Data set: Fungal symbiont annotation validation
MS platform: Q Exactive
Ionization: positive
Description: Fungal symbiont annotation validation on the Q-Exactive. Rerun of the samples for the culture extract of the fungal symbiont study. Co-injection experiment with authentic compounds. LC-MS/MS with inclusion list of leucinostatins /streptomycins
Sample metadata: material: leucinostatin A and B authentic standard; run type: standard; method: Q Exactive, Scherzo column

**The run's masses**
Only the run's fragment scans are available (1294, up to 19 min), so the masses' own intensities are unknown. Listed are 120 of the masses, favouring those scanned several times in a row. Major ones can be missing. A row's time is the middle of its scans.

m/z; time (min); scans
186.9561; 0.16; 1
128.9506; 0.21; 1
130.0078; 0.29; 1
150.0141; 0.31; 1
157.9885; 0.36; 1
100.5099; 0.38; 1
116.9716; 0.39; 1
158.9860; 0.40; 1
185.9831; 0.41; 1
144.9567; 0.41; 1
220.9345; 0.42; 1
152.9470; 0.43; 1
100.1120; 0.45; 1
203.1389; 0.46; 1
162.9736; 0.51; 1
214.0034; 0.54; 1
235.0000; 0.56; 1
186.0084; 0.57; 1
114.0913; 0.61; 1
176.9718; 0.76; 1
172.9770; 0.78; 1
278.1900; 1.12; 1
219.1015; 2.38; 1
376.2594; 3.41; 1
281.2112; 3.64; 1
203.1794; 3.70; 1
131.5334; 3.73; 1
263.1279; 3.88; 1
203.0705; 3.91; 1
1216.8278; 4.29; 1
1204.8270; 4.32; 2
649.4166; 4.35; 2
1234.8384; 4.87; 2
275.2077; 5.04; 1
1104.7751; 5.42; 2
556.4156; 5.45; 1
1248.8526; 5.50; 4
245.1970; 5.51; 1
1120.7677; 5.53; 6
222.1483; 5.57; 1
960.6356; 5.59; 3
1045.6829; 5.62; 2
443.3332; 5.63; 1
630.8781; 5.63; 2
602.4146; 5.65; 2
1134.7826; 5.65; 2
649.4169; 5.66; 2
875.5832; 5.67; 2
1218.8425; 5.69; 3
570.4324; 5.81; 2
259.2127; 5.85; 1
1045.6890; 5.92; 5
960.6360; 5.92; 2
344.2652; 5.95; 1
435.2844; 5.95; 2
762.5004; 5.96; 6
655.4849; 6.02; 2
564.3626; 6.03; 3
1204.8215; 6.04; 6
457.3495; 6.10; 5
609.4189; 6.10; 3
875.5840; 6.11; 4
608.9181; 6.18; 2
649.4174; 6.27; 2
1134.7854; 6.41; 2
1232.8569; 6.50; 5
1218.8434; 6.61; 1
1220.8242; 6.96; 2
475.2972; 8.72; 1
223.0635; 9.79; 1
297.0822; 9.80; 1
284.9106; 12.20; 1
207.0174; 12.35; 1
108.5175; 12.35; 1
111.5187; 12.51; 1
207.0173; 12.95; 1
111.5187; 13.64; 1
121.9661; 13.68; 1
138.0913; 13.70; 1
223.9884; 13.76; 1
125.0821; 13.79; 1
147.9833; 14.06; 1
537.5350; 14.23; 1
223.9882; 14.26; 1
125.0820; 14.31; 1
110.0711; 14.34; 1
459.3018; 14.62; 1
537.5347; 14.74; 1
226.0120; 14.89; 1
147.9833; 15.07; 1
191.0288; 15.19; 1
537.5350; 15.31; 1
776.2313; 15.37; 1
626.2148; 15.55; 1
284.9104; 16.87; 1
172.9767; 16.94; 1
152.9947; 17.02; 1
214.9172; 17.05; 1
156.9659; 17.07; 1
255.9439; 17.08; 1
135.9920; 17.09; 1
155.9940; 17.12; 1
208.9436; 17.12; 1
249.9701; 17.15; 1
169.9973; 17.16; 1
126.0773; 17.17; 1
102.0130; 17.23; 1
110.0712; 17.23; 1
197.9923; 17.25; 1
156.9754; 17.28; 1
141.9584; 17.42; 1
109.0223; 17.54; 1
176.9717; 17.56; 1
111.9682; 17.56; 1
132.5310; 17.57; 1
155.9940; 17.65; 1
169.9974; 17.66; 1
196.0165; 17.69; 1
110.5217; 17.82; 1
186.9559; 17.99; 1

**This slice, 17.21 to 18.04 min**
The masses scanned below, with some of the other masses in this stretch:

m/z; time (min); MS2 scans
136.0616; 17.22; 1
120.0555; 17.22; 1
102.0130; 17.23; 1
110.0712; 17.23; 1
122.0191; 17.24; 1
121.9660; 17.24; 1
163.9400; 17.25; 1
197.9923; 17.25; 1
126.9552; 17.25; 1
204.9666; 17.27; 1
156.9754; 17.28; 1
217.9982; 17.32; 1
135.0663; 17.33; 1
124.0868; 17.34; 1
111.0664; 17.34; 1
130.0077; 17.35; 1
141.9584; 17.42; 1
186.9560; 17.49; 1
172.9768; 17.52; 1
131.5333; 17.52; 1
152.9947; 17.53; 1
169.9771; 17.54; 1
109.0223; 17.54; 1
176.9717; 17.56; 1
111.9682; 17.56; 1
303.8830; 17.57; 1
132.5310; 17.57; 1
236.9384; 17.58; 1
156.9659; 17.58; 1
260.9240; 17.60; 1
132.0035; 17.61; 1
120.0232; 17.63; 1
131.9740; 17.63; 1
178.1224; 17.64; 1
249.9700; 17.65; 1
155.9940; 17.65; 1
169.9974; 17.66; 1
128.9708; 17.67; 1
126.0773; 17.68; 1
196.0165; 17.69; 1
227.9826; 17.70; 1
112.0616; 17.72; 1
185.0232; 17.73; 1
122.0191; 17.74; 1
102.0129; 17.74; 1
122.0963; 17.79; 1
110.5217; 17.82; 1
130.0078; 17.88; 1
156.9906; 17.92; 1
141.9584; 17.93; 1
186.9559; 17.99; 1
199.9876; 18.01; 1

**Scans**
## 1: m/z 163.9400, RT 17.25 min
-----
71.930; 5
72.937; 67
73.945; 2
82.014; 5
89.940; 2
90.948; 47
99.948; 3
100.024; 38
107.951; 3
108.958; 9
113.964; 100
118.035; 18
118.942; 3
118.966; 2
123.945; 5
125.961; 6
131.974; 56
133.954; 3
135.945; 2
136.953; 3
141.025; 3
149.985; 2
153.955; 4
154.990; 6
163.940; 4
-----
Likely inorganic or metal-containing ion. Confidence 0.80.

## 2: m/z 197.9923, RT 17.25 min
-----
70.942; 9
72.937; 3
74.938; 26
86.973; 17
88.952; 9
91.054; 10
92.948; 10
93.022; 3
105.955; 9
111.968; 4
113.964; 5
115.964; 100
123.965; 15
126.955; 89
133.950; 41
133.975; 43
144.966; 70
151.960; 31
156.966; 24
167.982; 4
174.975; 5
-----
Likely inorganic or metal-containing ion. Confidence 0.80.

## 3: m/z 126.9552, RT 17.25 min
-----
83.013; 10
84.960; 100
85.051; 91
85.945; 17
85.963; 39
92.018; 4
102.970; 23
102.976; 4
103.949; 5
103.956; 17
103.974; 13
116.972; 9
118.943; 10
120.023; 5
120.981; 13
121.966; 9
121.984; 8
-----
Likely inorganic or metal-containing ion. Confidence 0.65.

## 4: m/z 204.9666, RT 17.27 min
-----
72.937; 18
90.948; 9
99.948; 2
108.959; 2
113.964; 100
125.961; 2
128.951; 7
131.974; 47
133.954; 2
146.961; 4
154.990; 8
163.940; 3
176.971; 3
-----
Likely inorganic or metal-containing ion. Confidence 0.80.

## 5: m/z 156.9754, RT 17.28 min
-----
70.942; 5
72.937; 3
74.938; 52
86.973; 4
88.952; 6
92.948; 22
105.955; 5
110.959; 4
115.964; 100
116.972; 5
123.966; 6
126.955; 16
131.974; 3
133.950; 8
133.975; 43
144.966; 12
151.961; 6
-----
Likely inorganic or metal-containing ion. Confidence 0.80.

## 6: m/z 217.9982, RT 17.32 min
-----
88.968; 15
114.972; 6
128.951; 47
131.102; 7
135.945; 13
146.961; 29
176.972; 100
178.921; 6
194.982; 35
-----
Likely inorganic or metal-containing ion. Confidence 0.80.

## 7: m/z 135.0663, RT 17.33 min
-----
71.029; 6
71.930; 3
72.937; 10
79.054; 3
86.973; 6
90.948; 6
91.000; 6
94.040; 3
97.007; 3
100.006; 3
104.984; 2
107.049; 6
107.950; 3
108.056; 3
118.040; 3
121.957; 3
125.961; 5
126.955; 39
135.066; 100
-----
C6H7N4+; most likely C6H6N4 as [M+H]+. No structure assigned.

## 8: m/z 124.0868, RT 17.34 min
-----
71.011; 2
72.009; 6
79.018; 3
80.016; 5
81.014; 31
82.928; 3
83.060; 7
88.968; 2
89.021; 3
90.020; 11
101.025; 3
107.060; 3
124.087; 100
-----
Best ion formula, uncertain: C6H10N3+.

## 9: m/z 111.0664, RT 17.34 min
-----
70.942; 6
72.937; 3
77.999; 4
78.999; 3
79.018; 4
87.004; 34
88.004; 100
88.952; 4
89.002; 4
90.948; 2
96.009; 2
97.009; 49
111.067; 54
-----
Best ion formula, uncertain: C4H7N4+. The call may need more than this one scan. Some main peaks are unassigned, so the spectrum may be mixed.

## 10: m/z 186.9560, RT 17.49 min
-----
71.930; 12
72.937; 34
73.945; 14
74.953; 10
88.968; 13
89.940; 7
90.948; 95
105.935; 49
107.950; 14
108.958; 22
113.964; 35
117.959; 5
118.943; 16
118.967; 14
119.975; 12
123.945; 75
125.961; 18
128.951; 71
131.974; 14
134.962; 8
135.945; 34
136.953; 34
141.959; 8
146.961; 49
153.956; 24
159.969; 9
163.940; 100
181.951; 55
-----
Likely inorganic or metal-containing ion. Confidence 0.80.

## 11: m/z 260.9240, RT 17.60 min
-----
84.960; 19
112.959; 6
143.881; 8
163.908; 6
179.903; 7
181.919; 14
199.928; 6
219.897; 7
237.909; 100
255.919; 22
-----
Likely inorganic or metal-containing ion. Confidence 0.80.

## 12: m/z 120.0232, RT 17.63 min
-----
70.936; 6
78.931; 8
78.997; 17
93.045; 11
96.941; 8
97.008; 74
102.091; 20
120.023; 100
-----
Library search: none. No formula scored well.

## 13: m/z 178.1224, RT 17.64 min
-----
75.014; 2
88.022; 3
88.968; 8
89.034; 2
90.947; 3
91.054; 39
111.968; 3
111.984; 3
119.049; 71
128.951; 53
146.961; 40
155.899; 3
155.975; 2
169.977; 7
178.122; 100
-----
The ion is C11H16NO+. Confidence 1.00.
Annotated peaks: 91.054: C7H7+ (loss of C4H9NO) | 119.049: C8H7O+ (loss of C3H9N) | 178.122: C11H16NO+ precursor

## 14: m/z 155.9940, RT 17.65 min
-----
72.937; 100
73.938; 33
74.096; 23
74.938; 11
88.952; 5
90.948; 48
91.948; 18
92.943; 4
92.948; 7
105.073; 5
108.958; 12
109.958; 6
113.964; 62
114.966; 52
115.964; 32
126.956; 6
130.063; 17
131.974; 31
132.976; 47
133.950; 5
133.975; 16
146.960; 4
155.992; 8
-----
Likely inorganic or metal-containing ion. Confidence 0.80.

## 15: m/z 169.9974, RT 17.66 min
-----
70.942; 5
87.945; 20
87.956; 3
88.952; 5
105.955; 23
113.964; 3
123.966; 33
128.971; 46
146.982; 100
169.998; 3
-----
Likely inorganic or metal-containing ion. Confidence 0.80.

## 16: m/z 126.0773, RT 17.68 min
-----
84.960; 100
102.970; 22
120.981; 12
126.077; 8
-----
Likely inorganic or metal-containing ion. Confidence 0.80.

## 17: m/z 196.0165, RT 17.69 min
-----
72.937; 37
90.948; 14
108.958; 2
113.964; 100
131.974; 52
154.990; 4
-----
Likely inorganic or metal-containing ion. Confidence 0.80.

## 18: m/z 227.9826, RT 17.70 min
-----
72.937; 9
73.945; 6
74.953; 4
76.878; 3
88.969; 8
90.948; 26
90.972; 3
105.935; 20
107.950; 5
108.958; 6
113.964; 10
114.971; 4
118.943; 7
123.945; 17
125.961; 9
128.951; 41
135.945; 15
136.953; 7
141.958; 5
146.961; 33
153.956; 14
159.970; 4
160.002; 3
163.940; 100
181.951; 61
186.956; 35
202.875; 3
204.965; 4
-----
Likely inorganic or metal-containing ion. Confidence 0.80.

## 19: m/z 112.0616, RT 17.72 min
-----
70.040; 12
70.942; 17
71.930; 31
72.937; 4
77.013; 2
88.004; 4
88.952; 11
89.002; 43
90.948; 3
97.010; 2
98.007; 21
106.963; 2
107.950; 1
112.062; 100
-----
Best ion formula, uncertain: C3H6N5+. Some main peaks are unassigned, so the spectrum may be mixed.

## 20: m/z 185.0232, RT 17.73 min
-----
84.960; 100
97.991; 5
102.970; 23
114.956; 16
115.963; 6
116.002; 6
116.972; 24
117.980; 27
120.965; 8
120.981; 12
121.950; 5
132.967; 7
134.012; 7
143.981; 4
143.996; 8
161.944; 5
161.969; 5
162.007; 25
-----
Likely inorganic or metal-containing ion. Confidence 0.80.

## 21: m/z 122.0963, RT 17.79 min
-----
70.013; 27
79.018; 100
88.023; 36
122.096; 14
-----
Best ion formula, uncertain: C8H12N+. The call may need more than this one scan. Some main peaks are unassigned, so the spectrum may be mixed.

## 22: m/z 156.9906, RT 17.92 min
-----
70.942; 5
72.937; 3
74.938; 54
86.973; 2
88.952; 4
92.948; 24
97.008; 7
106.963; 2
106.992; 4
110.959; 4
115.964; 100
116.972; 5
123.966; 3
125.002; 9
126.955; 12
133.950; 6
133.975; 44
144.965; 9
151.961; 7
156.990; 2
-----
Likely inorganic or metal-containing ion. Confidence 0.80.

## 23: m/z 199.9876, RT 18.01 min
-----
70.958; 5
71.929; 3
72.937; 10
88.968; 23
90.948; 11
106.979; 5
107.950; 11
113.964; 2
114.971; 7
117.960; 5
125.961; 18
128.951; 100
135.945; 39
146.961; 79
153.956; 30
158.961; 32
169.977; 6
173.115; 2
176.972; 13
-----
Likely inorganic or metal-containing ion. Confidence 0.80.

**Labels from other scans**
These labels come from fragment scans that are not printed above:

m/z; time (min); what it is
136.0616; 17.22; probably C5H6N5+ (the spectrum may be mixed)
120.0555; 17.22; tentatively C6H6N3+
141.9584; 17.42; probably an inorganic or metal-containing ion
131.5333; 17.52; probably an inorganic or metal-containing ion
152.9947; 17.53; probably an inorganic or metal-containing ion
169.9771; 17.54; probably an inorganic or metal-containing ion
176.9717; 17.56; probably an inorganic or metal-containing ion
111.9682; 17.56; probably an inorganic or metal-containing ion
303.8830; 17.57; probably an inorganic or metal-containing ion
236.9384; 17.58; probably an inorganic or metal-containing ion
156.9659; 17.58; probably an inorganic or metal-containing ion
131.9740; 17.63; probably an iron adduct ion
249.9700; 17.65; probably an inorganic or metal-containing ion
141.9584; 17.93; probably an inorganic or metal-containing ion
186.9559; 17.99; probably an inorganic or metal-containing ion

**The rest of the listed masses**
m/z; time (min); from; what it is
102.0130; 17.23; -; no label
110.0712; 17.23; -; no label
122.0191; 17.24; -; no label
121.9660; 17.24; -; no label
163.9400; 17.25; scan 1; probably an inorganic or metal-containing ion
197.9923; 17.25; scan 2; probably an inorganic or metal-containing ion
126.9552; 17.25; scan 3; probably an inorganic or metal-containing ion
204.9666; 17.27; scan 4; probably an inorganic or metal-containing ion
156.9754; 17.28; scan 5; probably an inorganic or metal-containing ion
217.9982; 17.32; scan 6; probably an inorganic or metal-containing ion
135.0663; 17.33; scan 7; probably C6H6N4 [M+H]+
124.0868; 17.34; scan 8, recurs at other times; tentatively C6H10N3+ (perhaps background, or a peak's tail)
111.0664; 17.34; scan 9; tentatively C4H7N4+ (the spectrum may be mixed)
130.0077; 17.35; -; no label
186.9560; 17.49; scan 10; probably an inorganic or metal-containing ion
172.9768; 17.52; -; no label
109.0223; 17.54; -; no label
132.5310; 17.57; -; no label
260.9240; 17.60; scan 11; probably an inorganic or metal-containing ion
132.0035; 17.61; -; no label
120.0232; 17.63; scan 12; no label
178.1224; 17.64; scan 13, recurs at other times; C11H16NO+ (perhaps background, or a peak's tail)
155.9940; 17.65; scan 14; probably an inorganic or metal-containing ion
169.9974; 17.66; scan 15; probably an inorganic or metal-containing ion
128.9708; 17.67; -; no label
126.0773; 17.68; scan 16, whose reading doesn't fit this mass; no label
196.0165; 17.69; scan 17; probably an inorganic or metal-containing ion
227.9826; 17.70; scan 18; probably an inorganic or metal-containing ion
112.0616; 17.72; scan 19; tentatively C3H6N5+ (the spectrum may be mixed)
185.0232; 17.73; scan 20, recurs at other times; probably an inorganic or metal-containing ion (perhaps background, or a peak's tail)
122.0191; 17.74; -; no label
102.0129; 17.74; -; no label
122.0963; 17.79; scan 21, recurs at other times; tentatively C8H12N+ (the spectrum may be mixed) (perhaps background, or a peak's tail)
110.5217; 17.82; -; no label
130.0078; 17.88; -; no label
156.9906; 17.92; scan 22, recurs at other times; probably an inorganic or metal-containing ion (perhaps background, or a peak's tail)
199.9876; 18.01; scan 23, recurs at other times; probably an inorganic or metal-containing ion (perhaps background, or a peak's tail)